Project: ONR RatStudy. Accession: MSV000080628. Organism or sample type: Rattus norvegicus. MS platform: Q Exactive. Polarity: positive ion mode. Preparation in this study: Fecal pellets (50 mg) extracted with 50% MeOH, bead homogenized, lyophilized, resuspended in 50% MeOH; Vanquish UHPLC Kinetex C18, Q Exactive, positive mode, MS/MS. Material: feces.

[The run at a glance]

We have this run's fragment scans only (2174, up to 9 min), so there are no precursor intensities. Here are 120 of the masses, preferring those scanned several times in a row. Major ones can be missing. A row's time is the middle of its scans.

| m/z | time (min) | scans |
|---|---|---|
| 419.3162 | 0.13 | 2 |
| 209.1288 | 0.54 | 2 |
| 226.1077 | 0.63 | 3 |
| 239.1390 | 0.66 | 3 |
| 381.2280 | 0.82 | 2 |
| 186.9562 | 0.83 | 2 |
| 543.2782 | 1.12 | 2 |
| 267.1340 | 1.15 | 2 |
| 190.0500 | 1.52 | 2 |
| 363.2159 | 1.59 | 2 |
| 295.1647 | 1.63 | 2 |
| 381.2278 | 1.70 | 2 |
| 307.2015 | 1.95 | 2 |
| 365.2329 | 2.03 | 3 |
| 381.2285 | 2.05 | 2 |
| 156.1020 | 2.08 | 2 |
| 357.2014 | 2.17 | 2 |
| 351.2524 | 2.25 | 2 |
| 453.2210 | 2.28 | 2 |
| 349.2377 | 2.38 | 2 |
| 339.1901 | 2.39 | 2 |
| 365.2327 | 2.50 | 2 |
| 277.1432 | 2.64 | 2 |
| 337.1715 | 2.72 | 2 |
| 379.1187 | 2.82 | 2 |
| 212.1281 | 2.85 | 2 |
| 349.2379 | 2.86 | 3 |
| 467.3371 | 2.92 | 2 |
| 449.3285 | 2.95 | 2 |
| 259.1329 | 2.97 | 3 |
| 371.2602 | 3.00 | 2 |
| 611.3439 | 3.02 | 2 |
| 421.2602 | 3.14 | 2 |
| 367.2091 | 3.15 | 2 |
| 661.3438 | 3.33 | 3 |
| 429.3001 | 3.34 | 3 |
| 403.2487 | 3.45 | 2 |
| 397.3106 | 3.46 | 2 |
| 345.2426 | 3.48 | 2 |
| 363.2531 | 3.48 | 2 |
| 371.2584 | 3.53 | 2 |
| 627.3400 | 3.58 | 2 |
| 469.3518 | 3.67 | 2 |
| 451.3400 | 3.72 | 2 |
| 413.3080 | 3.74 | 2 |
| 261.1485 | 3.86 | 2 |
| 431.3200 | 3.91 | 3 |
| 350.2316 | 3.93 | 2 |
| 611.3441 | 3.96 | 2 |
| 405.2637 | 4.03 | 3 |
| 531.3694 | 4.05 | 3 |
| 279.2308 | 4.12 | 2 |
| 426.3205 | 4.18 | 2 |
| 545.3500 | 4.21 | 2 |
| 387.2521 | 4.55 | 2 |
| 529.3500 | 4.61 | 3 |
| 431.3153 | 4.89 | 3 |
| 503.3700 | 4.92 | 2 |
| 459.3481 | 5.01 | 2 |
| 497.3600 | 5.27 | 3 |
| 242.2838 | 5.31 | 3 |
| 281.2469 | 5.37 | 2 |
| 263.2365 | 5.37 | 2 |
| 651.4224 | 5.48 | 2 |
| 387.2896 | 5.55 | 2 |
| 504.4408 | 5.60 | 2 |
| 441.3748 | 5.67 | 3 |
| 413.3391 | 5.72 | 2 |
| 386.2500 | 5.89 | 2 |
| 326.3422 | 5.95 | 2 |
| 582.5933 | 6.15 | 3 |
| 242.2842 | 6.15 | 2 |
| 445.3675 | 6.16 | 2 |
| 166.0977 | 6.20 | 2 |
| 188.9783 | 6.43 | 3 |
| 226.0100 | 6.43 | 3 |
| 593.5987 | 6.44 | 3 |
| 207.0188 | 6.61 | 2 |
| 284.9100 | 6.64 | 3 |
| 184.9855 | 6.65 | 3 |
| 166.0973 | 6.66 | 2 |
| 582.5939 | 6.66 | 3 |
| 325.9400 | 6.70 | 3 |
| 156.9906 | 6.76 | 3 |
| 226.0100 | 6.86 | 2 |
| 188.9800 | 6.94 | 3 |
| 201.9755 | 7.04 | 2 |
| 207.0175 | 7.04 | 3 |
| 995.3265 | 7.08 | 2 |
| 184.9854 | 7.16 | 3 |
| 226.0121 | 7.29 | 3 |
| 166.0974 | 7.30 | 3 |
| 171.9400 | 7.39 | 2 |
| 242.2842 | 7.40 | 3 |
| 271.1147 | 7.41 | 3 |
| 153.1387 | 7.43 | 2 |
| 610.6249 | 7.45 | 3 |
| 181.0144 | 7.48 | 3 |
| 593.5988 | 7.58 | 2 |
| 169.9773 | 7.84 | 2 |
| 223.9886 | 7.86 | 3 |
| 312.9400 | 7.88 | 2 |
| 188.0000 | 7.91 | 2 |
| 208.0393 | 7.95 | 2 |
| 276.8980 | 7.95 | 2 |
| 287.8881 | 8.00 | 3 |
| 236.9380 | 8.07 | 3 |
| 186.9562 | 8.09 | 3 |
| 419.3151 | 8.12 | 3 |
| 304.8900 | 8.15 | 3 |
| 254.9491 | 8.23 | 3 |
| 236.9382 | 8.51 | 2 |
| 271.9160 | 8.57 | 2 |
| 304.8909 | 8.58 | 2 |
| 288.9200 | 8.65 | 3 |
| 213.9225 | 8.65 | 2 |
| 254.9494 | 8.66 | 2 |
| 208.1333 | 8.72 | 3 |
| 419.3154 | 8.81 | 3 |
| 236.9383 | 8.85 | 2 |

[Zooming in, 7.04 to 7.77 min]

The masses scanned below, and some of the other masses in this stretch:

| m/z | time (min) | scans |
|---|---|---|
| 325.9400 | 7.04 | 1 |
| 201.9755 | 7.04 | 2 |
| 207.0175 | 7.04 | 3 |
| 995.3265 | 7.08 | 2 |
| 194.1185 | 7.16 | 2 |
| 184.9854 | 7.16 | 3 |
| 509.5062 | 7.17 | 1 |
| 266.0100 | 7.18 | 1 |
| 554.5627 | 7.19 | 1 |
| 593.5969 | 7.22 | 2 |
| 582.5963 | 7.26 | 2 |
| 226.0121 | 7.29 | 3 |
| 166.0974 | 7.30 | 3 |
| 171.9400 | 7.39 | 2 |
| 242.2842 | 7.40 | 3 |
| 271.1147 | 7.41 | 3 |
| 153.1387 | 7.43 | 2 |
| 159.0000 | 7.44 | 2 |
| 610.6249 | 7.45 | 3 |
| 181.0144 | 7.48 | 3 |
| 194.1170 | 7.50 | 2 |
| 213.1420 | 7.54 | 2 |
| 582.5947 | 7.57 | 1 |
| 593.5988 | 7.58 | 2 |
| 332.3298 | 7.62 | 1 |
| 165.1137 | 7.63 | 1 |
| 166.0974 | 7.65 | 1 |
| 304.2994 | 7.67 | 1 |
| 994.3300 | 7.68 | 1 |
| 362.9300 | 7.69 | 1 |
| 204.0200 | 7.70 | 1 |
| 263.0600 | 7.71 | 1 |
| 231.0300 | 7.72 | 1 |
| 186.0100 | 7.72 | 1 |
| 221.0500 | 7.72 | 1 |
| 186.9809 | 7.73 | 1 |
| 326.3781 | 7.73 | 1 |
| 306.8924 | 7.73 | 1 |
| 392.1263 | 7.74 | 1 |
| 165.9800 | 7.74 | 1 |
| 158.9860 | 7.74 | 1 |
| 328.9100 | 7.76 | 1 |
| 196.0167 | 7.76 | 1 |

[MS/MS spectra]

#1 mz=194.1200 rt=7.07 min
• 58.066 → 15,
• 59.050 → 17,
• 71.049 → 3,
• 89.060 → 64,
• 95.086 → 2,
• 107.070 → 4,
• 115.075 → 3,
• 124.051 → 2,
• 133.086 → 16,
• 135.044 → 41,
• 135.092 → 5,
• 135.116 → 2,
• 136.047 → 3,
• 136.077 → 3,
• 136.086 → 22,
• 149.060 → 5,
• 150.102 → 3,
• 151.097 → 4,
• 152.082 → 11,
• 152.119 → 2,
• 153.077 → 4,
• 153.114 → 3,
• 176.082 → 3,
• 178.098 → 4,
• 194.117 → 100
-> Fragment formulas: 149.060 C9H9O2+, 136.077 C8H10NO+, 135.044 C8H7O2+, 71.049 C4H7O+, 59.050 C3H7O+, 58.066 C3H8N+. Ion C11H16NO2+, likely [M+H]+ of C11H15NO2; structure open. Confidence 0.91.

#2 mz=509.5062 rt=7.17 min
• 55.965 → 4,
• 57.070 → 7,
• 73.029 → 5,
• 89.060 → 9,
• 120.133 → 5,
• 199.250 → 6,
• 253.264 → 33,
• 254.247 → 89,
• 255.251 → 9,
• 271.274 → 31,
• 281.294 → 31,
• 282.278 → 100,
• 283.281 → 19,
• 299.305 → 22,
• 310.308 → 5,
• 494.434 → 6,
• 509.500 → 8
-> Ion C32H65N2O2+, likely [M+H]+ of C32H64N2O2; structure open. Confidence 0.93. Class: Fatty Acyls.
Possible structures for C32H64N2O2 [M+H]+ (probability):
- N-[2-(tetradecanoylamino)ethyl]hexadecanamide, CCCCCCCCCCCCCCCC(=O)NCCNC(=O)CCCCCCCCCCCCC, p=50%
- something else, p=50%

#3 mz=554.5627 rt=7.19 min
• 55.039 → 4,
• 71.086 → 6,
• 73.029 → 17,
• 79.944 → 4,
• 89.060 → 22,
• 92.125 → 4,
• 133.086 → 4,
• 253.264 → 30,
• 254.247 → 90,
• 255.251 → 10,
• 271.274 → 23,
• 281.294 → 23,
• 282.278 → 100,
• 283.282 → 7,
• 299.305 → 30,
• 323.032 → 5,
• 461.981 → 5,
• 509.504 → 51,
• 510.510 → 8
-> Composition C34H72N3O2+; not identified further. This ion alone may not settle the call. Confidence 0.96.

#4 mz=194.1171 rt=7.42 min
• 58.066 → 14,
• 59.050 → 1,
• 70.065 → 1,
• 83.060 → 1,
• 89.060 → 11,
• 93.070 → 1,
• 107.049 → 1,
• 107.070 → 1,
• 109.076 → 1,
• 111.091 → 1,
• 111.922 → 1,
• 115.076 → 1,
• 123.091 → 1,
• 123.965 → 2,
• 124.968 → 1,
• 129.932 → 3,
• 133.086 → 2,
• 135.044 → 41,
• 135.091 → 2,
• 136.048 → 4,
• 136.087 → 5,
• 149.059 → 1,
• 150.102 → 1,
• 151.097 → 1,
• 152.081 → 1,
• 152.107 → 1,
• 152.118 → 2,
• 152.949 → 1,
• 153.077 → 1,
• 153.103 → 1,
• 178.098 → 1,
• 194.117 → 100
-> Assigned ions: 135.044 C8H7O2+, 58.066 C3H8N+. Composition C11H16NO2+; not identified further. Confidence 1.00.
Possible structures for C11H16NO2 [M]+ (probability):
- (4-carboxyphenyl)methyl-trimethylazanium, C[N+](C)(C)Cc1ccc(C(=O)O)cc1, p=41%
- something else, p=59%

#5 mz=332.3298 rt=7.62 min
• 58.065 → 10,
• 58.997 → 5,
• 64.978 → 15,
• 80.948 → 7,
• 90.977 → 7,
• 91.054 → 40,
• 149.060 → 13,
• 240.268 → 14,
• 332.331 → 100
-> Assigned product ions: 240.268 C16H34N+, 91.054 C7H7+, 58.065 C3H8N+. Benzyl-dimethyl-tetradecylammonium, CCCCCCCCCCCCCC[N+](C)(C)Cc1ccccc1 or a close isomer (C23H42N, [M]+). Confidence 0.94. Class: Benzene and substituted derivatives.

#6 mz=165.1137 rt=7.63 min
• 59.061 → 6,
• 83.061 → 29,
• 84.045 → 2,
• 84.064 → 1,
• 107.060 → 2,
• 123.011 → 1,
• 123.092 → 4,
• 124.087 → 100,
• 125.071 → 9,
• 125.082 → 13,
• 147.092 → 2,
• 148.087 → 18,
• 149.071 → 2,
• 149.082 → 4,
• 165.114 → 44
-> Fragments: 148.087 C8H10N3+, 125.082 C5H9N4+, 124.087 C6H10N3+, 83.061 C4H7N2+. Composition C8H13N4+; not identified further. Confidence 1.00.

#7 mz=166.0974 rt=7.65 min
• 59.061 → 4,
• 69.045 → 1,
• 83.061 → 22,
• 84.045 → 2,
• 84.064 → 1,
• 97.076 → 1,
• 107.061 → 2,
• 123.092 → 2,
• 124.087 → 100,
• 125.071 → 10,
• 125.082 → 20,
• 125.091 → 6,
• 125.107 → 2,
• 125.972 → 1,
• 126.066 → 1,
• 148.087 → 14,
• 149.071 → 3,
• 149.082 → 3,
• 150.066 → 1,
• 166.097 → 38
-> Fragments: 148.087 C8H10N3+, 125.071 C6H9N2O+, 124.087 C6H10N3+, 83.061 C4H7N2+. Composition C8H12N3O+; not identified further. Confidence 0.99.

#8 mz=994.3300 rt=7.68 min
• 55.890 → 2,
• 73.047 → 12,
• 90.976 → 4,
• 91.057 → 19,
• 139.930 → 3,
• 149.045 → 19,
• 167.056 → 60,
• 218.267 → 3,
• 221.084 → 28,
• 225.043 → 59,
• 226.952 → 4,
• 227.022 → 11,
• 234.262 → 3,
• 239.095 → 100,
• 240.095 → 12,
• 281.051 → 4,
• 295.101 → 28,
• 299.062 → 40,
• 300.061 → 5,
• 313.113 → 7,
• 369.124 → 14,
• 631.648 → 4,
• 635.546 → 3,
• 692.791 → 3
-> Reads as siloxane background ion. Confidence 0.95.

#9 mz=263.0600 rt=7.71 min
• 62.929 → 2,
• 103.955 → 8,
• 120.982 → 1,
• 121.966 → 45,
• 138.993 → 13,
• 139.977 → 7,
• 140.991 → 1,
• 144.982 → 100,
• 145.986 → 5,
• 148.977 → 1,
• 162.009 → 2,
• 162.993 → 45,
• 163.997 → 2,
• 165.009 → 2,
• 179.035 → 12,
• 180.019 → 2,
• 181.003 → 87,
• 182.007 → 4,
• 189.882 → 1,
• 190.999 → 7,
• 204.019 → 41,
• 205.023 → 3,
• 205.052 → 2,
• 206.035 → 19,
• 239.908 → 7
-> Probably not a sample metabolite as such: iron adduct ion, FeC12H17NO2+. Confidence 0.78.

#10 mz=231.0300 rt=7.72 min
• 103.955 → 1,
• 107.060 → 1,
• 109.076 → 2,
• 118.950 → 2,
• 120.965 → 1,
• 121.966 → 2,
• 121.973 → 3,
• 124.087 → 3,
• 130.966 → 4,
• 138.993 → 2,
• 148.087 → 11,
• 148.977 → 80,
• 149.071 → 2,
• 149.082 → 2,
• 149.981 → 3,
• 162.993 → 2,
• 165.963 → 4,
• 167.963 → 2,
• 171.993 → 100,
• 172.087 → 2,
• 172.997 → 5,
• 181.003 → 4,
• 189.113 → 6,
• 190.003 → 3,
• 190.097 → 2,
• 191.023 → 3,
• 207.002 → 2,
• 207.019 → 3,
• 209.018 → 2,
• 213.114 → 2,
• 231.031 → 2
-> Probably not a sample metabolite as such: iron adduct ion, FeC6H13N3O3+. Confidence 0.72.

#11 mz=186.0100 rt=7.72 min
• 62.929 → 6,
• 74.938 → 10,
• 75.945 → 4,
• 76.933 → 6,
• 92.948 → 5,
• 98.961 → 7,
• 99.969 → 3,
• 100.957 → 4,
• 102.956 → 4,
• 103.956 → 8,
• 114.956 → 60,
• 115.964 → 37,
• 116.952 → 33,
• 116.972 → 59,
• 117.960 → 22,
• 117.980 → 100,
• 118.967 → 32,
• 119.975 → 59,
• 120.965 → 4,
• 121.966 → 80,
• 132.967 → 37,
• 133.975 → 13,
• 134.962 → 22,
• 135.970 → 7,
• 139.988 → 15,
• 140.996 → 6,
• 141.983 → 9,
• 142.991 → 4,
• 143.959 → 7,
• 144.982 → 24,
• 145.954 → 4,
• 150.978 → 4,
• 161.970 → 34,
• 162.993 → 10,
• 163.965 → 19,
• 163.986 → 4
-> Reads as inorganic or metal-containing ion. Confidence 0.80.

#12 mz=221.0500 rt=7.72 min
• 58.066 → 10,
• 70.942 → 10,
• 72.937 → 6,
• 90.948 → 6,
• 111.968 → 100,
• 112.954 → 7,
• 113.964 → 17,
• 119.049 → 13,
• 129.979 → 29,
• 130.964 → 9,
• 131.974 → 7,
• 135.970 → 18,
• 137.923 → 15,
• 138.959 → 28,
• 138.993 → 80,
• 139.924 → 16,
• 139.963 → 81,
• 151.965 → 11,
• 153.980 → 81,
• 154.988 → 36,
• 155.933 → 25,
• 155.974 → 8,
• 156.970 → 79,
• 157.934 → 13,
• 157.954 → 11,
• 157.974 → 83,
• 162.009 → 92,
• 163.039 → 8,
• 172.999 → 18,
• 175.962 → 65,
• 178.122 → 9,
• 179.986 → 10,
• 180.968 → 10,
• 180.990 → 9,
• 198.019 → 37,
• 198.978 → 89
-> Reads as inorganic or metal-containing ion. Confidence 0.80.

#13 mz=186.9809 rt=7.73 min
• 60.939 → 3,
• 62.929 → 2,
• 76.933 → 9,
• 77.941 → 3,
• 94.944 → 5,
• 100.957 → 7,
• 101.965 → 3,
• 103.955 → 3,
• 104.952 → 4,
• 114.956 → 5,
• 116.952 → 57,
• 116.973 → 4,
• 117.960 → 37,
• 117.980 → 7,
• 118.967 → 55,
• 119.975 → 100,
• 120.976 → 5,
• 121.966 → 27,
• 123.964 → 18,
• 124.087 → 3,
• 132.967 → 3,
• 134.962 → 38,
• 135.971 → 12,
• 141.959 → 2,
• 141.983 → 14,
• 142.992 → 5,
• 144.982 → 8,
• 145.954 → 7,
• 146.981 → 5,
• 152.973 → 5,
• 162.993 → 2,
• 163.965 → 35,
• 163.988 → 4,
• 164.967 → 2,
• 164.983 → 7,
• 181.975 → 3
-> Reads as inorganic or metal-containing ion. Confidence 0.80.

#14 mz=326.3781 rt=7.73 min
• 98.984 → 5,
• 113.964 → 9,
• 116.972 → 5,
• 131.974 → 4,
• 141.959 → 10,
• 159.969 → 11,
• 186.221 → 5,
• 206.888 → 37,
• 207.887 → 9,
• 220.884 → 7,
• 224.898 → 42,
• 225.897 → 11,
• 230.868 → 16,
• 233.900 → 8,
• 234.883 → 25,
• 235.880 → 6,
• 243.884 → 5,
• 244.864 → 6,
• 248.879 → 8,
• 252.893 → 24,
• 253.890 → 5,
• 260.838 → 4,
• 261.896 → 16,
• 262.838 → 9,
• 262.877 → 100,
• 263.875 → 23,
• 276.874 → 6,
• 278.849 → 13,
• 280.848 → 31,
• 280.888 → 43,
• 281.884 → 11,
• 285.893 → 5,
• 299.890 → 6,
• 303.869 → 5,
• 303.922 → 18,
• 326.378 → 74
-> Tentative composition C22H48N+. Much of the strong signal is not assigned to this ion.

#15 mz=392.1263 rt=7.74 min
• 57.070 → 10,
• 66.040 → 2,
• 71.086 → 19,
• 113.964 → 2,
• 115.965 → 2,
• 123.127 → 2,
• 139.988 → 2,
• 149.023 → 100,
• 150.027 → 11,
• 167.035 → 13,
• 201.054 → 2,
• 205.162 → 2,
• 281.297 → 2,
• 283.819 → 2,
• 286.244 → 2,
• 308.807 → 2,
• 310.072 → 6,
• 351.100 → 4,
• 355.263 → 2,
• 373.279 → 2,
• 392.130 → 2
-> Fragments with one fitting formula: 71.086 C5H11+, 57.070 C4H9+.

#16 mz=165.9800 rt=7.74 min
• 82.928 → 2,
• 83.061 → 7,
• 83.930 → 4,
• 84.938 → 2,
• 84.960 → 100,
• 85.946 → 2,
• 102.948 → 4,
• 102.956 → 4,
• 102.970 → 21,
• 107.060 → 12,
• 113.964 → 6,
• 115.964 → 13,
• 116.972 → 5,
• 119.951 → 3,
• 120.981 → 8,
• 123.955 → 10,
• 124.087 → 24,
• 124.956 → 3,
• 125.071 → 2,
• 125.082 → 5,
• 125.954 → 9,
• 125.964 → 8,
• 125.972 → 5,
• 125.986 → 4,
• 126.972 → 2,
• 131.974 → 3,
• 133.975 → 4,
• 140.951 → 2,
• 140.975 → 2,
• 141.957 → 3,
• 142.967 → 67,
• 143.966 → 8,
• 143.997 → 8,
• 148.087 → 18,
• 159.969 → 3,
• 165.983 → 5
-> Reads as inorganic or metal-containing ion. Confidence 0.80.

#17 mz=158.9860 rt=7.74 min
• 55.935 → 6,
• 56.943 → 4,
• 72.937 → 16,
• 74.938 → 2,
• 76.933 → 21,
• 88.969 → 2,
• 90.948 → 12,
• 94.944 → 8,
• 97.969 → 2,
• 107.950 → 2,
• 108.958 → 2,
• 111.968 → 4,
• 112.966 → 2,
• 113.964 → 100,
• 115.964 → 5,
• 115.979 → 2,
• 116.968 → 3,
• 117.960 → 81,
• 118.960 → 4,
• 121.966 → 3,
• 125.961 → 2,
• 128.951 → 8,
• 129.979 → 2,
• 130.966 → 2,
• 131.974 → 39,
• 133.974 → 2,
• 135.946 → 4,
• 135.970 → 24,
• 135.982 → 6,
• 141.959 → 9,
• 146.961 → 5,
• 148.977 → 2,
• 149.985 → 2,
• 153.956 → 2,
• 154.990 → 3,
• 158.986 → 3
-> Reads as inorganic or metal-containing ion. Confidence 0.80.

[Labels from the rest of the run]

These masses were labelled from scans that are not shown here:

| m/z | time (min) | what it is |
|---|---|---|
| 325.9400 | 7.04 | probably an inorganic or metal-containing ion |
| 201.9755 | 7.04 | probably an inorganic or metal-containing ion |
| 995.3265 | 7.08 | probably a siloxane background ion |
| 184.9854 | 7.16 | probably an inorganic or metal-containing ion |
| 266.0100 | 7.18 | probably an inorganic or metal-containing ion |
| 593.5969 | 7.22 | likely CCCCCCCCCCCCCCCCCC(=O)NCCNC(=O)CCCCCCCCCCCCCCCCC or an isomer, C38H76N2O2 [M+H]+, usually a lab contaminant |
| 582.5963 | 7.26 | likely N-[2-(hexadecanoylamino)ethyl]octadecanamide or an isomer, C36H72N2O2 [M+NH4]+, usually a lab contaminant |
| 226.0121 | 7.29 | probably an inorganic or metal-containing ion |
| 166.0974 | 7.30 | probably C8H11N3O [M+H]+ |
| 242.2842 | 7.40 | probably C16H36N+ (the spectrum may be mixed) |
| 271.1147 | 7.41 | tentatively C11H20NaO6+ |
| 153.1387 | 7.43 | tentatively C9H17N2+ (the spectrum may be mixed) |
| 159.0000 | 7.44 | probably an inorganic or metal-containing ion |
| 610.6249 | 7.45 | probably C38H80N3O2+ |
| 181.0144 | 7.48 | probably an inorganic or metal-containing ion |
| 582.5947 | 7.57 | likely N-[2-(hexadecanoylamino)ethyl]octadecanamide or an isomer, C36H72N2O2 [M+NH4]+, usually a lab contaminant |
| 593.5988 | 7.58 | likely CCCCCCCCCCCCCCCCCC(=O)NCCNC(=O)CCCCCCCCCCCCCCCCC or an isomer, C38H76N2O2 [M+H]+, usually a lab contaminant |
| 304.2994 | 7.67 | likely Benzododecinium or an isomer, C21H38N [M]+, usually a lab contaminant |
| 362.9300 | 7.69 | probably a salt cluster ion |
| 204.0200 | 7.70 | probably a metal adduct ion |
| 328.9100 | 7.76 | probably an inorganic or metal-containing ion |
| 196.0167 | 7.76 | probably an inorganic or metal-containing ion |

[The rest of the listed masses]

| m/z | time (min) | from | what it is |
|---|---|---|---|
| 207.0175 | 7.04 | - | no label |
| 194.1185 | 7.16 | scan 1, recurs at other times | probably C11H15NO2 [M+H]+ (perhaps background, or a peak's tail) |
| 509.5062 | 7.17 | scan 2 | probably C32H64N2O2 [M+H]+ |
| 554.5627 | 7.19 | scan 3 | probably C34H72N3O2+ |
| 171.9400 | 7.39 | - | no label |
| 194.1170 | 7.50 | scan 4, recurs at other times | C11H16NO2+ (perhaps background, or a peak's tail) |
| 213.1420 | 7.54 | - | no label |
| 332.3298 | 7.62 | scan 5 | Benzyl-dimethyl-tetradecylammonium or an isomer, C23H42N [M]+, usually a lab contaminant |
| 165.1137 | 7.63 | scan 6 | C8H13N4+ |
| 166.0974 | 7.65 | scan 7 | C8H12N3O+ |
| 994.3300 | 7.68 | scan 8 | probably a siloxane background ion |
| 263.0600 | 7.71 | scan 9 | probably an iron adduct ion |
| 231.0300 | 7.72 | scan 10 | probably an iron adduct ion |
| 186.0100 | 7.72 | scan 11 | probably an inorganic or metal-containing ion |
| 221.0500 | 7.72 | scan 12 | probably an inorganic or metal-containing ion |
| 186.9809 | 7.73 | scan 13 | probably an inorganic or metal-containing ion |
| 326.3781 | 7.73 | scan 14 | tentatively C22H48N+ (the spectrum may be mixed) |
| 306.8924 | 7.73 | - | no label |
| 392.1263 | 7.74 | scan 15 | no label |
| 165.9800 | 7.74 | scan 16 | probably an inorganic or metal-containing ion |
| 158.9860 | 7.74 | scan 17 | probably an inorganic or metal-containing ion |